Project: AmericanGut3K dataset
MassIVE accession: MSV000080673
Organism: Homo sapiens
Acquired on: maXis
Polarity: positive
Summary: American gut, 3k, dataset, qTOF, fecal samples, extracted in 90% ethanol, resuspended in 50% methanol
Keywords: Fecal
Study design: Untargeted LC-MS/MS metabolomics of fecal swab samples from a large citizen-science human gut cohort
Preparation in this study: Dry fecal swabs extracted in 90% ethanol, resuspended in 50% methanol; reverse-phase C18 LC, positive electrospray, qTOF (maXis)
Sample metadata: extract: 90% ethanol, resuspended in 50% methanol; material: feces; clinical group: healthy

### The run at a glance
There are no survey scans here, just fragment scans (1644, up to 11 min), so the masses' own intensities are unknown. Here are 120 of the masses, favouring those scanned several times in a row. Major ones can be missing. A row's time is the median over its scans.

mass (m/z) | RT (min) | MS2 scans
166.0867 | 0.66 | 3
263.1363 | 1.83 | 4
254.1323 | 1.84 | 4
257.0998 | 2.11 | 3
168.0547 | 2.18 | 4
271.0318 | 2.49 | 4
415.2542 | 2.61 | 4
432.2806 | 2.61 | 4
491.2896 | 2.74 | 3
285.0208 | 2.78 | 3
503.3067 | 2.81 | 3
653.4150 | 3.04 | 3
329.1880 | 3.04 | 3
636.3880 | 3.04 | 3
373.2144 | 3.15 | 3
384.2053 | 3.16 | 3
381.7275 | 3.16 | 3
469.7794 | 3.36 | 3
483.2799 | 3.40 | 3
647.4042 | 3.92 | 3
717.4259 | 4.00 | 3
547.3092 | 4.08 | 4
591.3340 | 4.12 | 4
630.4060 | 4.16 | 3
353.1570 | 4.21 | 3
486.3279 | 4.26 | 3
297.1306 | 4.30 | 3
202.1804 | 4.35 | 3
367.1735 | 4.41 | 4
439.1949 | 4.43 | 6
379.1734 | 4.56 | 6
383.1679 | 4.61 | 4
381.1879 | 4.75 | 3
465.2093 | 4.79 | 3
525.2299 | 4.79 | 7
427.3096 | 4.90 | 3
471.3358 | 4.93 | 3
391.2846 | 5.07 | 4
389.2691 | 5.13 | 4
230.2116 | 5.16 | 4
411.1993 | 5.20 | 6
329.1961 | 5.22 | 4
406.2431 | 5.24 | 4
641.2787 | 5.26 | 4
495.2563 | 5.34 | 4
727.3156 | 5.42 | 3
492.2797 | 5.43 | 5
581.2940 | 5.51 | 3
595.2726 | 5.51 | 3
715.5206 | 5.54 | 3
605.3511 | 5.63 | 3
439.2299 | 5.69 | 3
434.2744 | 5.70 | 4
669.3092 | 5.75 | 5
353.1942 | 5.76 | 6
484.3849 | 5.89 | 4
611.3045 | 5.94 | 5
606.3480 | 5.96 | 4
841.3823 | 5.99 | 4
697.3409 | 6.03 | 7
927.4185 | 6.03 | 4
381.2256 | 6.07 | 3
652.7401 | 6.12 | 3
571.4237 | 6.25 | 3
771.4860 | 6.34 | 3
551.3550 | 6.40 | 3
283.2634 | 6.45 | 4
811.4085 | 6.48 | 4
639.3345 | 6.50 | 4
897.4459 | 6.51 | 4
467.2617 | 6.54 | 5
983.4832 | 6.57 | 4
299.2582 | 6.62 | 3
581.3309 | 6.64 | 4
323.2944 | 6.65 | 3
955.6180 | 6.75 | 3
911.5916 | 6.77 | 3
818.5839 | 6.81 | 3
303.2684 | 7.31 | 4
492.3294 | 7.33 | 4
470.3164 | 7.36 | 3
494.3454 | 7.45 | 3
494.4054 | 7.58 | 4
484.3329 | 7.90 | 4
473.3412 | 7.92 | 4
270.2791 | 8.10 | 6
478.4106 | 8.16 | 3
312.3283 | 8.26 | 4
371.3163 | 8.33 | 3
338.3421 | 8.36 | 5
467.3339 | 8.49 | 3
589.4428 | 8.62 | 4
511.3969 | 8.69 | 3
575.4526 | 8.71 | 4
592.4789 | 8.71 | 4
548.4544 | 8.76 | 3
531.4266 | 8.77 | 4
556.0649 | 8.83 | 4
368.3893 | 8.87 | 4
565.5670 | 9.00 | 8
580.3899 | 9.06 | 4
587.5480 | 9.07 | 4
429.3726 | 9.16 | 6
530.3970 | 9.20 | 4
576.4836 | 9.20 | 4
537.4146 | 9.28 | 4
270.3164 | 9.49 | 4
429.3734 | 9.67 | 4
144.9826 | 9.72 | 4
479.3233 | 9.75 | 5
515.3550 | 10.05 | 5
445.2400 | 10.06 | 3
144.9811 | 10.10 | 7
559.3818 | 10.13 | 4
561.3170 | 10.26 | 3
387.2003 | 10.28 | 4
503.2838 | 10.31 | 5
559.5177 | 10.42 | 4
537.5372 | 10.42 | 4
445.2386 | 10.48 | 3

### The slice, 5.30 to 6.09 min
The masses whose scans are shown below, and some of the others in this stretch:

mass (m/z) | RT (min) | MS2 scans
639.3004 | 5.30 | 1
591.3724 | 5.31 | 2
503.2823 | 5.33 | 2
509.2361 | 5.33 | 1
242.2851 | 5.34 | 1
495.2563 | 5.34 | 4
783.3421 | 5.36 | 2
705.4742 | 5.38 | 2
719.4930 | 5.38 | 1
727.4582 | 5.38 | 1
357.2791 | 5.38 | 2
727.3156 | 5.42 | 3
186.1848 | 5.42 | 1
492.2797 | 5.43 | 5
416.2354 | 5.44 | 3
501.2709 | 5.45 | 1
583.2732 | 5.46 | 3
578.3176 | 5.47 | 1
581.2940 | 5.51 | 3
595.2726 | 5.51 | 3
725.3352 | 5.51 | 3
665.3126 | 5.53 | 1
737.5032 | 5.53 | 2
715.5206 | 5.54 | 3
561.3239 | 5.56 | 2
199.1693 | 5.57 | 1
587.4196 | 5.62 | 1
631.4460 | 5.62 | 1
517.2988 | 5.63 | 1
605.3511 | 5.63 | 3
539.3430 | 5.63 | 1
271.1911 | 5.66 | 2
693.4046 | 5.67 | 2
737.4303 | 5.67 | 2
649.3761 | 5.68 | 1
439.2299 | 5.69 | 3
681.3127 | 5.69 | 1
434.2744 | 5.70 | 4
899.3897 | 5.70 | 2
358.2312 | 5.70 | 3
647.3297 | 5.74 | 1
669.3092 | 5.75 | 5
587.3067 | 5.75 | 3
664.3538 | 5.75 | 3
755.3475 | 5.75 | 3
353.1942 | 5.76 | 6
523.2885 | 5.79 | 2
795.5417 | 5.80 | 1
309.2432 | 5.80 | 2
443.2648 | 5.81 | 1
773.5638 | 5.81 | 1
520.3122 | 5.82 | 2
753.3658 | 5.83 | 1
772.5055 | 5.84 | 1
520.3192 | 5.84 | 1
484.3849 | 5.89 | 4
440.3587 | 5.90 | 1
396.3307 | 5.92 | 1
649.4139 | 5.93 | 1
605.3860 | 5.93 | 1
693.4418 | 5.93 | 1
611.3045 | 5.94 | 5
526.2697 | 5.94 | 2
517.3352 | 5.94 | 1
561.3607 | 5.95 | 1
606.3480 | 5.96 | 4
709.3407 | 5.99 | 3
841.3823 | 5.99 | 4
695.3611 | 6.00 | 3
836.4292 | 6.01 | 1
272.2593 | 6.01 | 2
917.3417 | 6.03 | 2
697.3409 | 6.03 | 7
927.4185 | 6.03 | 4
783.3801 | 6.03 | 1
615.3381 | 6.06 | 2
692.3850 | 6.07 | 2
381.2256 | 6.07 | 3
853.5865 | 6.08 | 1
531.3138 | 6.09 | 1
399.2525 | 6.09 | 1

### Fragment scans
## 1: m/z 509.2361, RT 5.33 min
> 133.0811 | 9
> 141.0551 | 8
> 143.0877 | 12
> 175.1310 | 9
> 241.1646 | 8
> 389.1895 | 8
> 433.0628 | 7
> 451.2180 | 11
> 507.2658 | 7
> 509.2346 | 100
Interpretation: Tentative composition C24H38NaO10+. A better scan would help confirm this.

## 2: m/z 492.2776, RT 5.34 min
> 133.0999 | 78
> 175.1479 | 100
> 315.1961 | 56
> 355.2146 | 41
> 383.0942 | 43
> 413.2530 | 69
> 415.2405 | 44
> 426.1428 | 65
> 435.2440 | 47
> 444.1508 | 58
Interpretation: Tentative composition C27H42NO5S+.

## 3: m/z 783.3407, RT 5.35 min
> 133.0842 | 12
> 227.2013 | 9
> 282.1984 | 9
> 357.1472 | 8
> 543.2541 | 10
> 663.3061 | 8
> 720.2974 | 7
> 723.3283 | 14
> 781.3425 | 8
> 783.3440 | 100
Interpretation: Tentative composition C36H56NaO17+. A better scan would help confirm this.

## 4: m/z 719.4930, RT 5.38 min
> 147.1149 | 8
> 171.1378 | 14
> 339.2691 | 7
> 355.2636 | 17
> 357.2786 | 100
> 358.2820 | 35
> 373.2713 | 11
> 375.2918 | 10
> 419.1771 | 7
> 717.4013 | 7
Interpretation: Tentative composition C36H72NaO12+. This ion alone may not settle the call. (p = 0.54).
Peaks:
357.2786 C24H37O2+
355.2636 C24H35O2+
339.2691 C24H35O+
171.1378 C10H19O2+

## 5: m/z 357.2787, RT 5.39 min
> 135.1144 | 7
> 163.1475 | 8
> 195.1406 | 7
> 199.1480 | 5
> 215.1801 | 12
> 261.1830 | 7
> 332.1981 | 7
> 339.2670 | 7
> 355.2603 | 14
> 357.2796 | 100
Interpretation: The ion is C24H37O2+.

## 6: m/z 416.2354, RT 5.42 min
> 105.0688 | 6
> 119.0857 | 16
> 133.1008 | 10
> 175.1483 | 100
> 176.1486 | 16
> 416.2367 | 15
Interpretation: [M+H]+ of C23H33N3O2S; best candidate, uncertain: Cc1cc(C(C)(C)C)cc(C)c1CN1CCN(c2ccc(S(N)(=O)=O)cc2)CC1. (p = 0.53).
Candidates for C23H33N3O2S [M+H]+, with the chance of each:
Cc1cc(C(C)(C)C)cc(C)c1CN1CCN(c2ccc(S(N)(=O)=O)cc2)CC1, p=53%
other, p=47%
Peaks:
416.2367 C23H34N3O2S+ precursor
175.1483 C13H19+
119.0857 C9H11+
105.0688 C8H9+

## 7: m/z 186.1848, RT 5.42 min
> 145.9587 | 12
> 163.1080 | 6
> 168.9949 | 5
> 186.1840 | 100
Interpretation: Tentative composition C11H24NO+.

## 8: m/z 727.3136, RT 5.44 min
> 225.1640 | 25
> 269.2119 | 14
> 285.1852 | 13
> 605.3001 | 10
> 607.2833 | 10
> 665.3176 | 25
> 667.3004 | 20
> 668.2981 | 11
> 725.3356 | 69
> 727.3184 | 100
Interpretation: Tentative composition C33H52NaO16+. This ion alone may not settle the call.

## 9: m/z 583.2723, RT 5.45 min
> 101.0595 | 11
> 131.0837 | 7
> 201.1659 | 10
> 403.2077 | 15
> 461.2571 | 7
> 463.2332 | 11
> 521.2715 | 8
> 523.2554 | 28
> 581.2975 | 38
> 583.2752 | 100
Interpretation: Tentative composition C27H44NaO12+. (p = 0.60).
Peaks:
583.2752 C27H44NaO12+ precursor
523.2554 C27H39O10+
521.2715 C26H42NaO9+ loss of CH2O3
463.2332 C25H35O8+
461.2571 C19H41O12+
403.2077 C21H32NaO6+
101.0595 C5H9O2+

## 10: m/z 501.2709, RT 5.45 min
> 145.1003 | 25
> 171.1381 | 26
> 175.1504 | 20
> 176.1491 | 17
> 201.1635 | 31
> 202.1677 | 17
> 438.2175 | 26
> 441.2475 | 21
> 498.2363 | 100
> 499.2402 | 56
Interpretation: Tentative composition C25H41O10+. A better scan would help confirm this. Much of the strong signal is not assigned to this ion.

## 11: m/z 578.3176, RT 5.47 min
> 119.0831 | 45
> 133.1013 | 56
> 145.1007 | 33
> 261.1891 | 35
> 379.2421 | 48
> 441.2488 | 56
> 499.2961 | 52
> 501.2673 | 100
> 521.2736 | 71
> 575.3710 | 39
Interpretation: Tentative composition C27H48NO12+. A better scan would help confirm this. (p = 0.78).
Peaks:
501.2673 C25H41O10+ loss of C2H7NO2
441.2488 C23H37O8+
145.1007 C11H13+

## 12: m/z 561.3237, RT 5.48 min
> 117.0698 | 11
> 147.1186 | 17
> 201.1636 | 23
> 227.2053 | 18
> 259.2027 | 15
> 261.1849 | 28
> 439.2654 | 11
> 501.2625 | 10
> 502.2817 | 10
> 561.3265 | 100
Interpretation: Tentative composition C26H50NaO11+. A better scan would help confirm this. (p = 0.69).
Peaks:
261.1849 C17H25O2+
259.2027 C16H28NaO+
201.1636 C15H21+
117.0698 C9H9+

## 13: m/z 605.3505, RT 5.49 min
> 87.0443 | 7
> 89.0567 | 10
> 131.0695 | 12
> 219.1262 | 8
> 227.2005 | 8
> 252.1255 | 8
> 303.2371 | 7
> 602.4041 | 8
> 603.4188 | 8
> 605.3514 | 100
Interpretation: The ion is C28H54NaO12+. A better scan would help confirm this.

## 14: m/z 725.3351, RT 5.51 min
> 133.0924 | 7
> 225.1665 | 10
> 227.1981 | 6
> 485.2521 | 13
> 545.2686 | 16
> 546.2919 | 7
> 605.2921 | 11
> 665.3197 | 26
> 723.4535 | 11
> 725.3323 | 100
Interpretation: Tentative composition C34H54NaO15+.

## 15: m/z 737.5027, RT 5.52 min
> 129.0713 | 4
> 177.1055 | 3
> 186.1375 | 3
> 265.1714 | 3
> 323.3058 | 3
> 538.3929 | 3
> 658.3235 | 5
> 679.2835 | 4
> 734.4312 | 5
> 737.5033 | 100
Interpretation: Tentative composition C36H74NaO13+. This ion alone may not settle the call.

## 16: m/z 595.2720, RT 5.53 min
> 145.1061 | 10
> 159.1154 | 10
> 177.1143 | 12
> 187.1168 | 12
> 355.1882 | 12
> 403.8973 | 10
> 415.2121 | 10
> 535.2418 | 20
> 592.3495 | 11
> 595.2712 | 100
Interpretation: Tentative composition C28H44NaO12+. A better scan would help confirm this.

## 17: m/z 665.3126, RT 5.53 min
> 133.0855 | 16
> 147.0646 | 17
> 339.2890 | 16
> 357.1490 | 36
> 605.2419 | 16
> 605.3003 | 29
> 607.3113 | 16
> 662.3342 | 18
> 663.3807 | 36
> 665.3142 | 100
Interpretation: Tentative composition C32H50NaO13+. A better scan would help confirm this.

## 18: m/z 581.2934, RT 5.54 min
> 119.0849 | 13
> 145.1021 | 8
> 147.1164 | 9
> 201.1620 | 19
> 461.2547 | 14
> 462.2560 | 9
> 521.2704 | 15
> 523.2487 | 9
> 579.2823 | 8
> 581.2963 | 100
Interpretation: Tentative composition C30H45O11+. A better scan would help confirm this.

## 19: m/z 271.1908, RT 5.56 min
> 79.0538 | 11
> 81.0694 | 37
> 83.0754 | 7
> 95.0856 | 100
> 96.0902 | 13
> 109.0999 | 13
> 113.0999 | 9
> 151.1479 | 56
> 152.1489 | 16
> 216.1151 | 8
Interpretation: Ion C15H27O4+, likely [M+H]+ of C15H26O4; structure open. (p = 0.90).
Peaks:
151.1479 C11H19+
95.0856 C7H11+
81.0694 C6H9+
79.0538 C6H7+

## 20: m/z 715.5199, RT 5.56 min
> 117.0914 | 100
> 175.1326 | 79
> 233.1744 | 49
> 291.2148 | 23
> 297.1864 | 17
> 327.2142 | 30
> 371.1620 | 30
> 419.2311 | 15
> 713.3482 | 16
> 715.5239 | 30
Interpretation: Likely PPG (12), CC(O)COC(C)COC(C)COC(C)COC(C)COC(C)COC(C)COC(C)COC(C)COC(C)COC(C)COC(C)CO (C36H74O13, [M+H]+). (p = 0.83). Likely class: Organooxygen compounds.
Candidates for C36H74O13 [M+H]+, with the chance of each:
PPG (12), CC(O)COC(C)COC(C)COC(C)COC(C)COC(C)COC(C)COC(C)COC(C)COC(C)COC(C)COC(C)CO, p=83%
other, p=17%
Peaks:
715.5239 C36H75O13+ precursor
327.2142 C18H31O5+
291.2148 C15H31O5+
233.1744 C12H25O4+
175.1326 C9H19O3+
117.0914 C6H13O2+

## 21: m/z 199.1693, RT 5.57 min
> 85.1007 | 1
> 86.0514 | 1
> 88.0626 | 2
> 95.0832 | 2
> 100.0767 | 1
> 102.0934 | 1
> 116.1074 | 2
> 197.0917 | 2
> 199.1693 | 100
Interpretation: Ion C12H23O2+, likely [M+H]+ of C12H22O2; structure open.

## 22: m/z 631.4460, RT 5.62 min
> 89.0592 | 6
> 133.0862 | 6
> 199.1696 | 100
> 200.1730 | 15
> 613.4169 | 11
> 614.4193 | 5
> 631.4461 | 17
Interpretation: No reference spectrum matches. No confident formula. Low-mass fragments fit 89.0592 C4H9O2+.

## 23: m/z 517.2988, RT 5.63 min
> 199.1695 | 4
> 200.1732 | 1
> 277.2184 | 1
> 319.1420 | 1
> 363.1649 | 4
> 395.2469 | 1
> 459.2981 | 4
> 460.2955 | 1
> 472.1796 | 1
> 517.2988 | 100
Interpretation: The ion is C24H46NaO10+. A better scan would help confirm this.

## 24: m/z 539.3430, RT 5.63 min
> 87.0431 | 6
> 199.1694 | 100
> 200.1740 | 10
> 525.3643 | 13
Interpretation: Tentative composition C26H51O11+. This ion alone may not settle the call. (p = 0.72).
Peaks:
199.1694 C12H23O2+
87.0431 C4H7O2+

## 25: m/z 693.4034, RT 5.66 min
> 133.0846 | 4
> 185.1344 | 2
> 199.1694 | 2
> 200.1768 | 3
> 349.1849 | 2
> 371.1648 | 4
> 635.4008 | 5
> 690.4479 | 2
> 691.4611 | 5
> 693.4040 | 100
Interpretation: Tentative composition C32H62NaO14+. This ion alone may not settle the call.

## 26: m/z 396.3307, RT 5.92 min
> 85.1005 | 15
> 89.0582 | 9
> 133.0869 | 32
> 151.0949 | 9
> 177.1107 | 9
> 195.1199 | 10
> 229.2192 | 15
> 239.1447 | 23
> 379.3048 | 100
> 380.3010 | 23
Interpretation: The ion is C20H46NO6+. (p = 0.97). Likely class: Organooxygen compounds. A better scan would help confirm this.
Peaks:
380.3010 C19H42NO6+ loss of CH4
379.3048 C20H43O6+ loss of NH3
85.1005 C6H13+

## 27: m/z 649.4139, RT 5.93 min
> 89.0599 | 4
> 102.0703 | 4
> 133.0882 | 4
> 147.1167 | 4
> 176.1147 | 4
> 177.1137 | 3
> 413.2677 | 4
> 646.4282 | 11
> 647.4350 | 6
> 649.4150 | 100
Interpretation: The ion is C31H62NaO12+. This ion alone may not settle the call.

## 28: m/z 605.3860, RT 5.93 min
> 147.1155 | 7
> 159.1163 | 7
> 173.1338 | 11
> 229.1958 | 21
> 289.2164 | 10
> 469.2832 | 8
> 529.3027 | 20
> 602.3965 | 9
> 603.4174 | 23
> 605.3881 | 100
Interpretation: The ion is C29H58NaO11+. This ion alone may not settle the call.

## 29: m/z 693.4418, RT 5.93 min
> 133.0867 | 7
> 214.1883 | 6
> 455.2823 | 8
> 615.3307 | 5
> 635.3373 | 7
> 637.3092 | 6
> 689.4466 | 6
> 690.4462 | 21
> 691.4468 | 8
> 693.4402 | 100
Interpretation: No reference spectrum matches. No confident formula.

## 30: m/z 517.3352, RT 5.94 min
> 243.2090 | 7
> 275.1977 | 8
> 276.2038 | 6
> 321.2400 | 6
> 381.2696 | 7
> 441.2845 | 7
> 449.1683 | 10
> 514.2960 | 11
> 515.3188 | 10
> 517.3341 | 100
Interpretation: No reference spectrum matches. No confident formula.

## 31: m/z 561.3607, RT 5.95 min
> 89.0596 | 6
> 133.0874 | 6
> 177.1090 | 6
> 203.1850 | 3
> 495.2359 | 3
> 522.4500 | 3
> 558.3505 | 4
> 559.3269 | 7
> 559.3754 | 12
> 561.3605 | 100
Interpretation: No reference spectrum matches. No confident formula. Low-mass fragments fit 89.0596 C4H9O2+.

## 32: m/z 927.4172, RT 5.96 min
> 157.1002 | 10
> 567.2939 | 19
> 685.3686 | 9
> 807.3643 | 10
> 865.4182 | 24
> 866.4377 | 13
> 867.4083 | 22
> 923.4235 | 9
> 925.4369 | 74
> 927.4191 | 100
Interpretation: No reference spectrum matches. No confident formula. Low-mass fragments fit 157.1002 C12H13+.

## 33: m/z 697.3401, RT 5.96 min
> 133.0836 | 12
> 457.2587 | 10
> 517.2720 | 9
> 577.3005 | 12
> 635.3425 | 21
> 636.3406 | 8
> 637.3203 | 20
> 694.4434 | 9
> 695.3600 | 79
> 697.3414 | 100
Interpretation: Tentative composition C33H54NaO14+. A better scan would help confirm this.

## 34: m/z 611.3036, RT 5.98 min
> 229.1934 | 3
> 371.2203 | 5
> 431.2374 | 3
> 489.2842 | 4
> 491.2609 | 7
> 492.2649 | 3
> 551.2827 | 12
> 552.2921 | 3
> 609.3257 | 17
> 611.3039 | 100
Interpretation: Tentative composition C29H48NaO12+. A better scan would help confirm this. (p = 0.83).
Peaks:
611.3039 C29H48NaO12+ precursor
431.2374 C23H36NaO6+
371.2203 C21H32NaO4+

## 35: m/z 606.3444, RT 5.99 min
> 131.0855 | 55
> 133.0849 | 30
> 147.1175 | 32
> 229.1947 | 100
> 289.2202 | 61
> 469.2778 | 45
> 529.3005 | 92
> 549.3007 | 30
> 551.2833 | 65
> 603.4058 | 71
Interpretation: Tentative composition C29H52NO12+. A better scan would help confirm this.

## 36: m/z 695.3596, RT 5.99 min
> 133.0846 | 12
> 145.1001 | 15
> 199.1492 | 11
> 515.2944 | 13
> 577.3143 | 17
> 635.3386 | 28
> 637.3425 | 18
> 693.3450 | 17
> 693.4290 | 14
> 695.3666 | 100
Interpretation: Tentative composition C36H55O13+. A better scan would help confirm this.

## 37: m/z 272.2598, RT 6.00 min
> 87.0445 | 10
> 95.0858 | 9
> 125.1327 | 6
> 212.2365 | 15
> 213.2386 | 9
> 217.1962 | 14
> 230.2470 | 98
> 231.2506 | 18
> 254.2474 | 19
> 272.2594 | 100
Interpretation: Ion C16H34NO2+, likely [M+H]+ of C16H33NO2; structure open. A better scan would help confirm this. (p = 0.70).
Candidates for C16H33NO2 [M+H]+, with the chance of each:
N-dodecyl-N-(2-hydroxyethyl)acetamide, CCCCCCCCCCCCN(CCO)C(C)=O, p=18%
other, p=82%
Peaks:
272.2594 C16H34NO2+ precursor
254.2474 C16H32NO+ loss of H2O
230.2470 C14H32NO+ loss of C2H2O
212.2365 C14H30N+ loss of C2H4O2
125.1327 C9H17+
95.0858 C7H11+
87.0445 C4H7O2+

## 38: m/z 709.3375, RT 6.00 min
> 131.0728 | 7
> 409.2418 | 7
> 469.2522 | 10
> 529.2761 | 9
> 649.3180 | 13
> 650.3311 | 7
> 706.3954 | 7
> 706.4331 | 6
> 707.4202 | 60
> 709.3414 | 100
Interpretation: Tentative composition C34H54NaO14+. A better scan would help confirm this.

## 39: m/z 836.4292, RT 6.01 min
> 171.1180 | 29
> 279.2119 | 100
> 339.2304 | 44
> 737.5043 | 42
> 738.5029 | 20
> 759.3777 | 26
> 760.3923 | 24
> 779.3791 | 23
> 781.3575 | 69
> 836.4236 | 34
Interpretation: Tentative composition C39H66NO18+. This ion alone may not settle the call.

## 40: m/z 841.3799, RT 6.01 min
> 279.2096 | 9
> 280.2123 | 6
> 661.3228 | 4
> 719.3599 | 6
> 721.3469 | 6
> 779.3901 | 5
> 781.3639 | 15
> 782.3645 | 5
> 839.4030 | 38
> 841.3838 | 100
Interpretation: Tentative composition C41H54N8NaO10+. A better scan would help confirm this. (p = 0.67).
Peaks:
841.3838 C41H54N8NaO10+ precursor
781.3639 C39H50N8NaO8+ loss of C2H4O2
279.2096 C21H27+

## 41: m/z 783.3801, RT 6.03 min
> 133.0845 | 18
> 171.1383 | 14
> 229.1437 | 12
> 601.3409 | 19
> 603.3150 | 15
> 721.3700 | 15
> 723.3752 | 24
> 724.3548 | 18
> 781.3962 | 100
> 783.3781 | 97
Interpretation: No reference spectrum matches. No confident formula. Neutral losses: C6H12O6 to 603.3150. Low-mass fragments fit 171.1383 C10H19O2+.

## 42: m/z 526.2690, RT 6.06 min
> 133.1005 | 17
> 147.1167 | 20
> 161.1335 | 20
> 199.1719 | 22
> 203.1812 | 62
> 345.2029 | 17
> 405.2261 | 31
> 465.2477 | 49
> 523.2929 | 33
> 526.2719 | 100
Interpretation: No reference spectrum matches. No confident formula. Low-mass fragments fit 147.1167 C11H15+.

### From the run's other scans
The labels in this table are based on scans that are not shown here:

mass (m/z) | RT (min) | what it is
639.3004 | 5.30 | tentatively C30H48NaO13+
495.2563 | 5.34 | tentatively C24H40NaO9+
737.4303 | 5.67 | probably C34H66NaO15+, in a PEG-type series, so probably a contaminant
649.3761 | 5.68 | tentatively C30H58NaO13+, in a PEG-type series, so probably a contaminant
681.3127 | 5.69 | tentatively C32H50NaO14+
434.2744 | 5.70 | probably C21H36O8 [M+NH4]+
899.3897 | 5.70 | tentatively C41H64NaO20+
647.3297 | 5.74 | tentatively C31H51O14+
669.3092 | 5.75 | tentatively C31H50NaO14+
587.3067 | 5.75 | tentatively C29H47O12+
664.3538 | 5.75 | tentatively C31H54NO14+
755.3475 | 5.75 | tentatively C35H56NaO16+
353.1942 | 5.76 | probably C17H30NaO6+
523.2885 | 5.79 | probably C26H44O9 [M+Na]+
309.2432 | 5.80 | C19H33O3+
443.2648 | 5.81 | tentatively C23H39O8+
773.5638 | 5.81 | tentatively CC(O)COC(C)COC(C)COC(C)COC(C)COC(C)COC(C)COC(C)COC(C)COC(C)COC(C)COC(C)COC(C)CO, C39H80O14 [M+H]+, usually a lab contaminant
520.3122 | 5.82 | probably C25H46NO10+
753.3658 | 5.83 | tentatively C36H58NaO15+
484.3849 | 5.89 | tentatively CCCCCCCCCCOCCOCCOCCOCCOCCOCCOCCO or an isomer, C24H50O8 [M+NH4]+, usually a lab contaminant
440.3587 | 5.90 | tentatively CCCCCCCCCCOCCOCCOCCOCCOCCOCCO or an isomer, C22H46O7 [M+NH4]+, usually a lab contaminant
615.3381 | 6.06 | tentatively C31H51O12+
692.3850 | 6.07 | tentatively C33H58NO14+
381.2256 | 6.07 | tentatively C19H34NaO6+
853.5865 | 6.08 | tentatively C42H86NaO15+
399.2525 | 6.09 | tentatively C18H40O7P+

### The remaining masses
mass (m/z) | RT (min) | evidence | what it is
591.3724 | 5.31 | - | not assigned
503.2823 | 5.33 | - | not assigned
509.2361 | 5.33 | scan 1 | tentatively C24H38NaO10+
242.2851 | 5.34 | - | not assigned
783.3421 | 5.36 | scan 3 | tentatively C36H56NaO17+
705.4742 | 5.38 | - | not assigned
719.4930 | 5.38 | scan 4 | tentatively C36H72NaO12+
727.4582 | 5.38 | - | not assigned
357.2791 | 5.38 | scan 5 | probably C24H37O2+
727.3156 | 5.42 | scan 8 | tentatively C33H52NaO16+
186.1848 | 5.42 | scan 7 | tentatively C11H24NO+
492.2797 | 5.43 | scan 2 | tentatively C27H42NO5S+
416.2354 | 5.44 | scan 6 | tentatively Cc1cc(C(C)(C)C)cc(C)c1CN1CCN(c2ccc(S(N)(=O)=O)cc2)CC1, C23H33N3O2S [M+H]+
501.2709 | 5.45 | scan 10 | tentatively C25H41O10+ (the spectrum may be mixed)
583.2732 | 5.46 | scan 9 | tentatively C27H44NaO12+
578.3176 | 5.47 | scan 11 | tentatively C27H48NO12+
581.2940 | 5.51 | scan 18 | tentatively C30H45O11+
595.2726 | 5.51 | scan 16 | tentatively C28H44NaO12+
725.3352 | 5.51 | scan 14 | tentatively C34H54NaO15+
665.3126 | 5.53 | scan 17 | tentatively C32H50NaO13+
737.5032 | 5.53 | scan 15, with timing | probably [M+Na]+ of the molecule that gives 715.5206 (likely PPG (12)), usually a lab contaminant
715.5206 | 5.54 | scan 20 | likely PPG (12), C36H74O13 [M+H]+, usually a lab contaminant
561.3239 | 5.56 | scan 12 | tentatively C26H50NaO11+, in a PEG-type series, so probably a contaminant
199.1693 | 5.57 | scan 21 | probably C12H22O2 [M+H]+
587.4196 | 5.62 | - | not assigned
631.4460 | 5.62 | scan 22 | not assigned
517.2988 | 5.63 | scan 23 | probably C24H46NaO10+, in a PEG-type series, so probably a contaminant
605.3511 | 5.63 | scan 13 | probably C28H54NaO12+, in a PEG-type series, so probably a contaminant
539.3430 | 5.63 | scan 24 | tentatively C26H51O11+
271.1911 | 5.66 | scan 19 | probably C15H26O4 [M+H]+
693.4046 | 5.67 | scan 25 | tentatively C32H62NaO14+, in a PEG-type series, so probably a contaminant
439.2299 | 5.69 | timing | probably [M+Na]+ of the molecule that gives 434.2744 (C21H36O8)
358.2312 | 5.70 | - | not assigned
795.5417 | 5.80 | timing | probably [M+Na]+ of the molecule that gives 773.5638 (C39H80O14), usually a lab contaminant
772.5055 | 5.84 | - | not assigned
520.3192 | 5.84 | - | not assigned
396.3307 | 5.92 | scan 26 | probably C20H46NO6+
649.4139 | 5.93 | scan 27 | probably C31H62NaO12+, in a PEG-type series, so probably a contaminant
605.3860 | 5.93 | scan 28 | probably C29H58NaO11+, in a PEG-type series, so probably a contaminant
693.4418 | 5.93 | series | likely a PEG-type polymer or detergent, one of a series with steps of C2H4O
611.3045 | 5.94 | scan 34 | tentatively C29H48NaO12+
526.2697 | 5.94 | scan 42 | not assigned
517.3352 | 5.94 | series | likely a PEG-type polymer or detergent, one of a series with steps of C2H4O
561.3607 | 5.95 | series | likely a PEG-type polymer or detergent, one of a series with steps of C2H4O
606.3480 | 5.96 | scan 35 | tentatively C29H52NO12+
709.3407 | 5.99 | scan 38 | tentatively C34H54NaO14+
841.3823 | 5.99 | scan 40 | tentatively C41H54N8NaO10+
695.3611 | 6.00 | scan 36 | tentatively C36H55O13+
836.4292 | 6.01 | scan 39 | tentatively C39H66NO18+
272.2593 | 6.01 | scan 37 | probably C16H33NO2 [M+H]+
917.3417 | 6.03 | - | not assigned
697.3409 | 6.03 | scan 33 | tentatively C33H54NaO14+
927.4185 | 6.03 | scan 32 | not assigned
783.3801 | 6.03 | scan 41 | not assigned
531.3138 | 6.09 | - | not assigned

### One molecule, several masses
- At 5.54 min, 2 masses probably come from one molecule, likely PPG (12) (C36H74O13), usually a lab contaminant: 715.5206 [M+H]+ and 737.5032 [M+Na]+.
- At 5.70 min, 2 masses probably come from one molecule, C21H36O8: 434.2744 [M+NH4]+ and 439.2299 [M+Na]+.
- At 5.81 min, 2 masses probably come from one molecule, tentatively CC(O)COC(C)COC(C)COC(C)COC(C)COC(C)COC(C)COC(C)COC(C)COC(C)COC(C)COC(C)COC(C)CO (C39H80O14), usually a lab contaminant: 773.5638 [M+H]+ and 795.5417 [M+Na]+.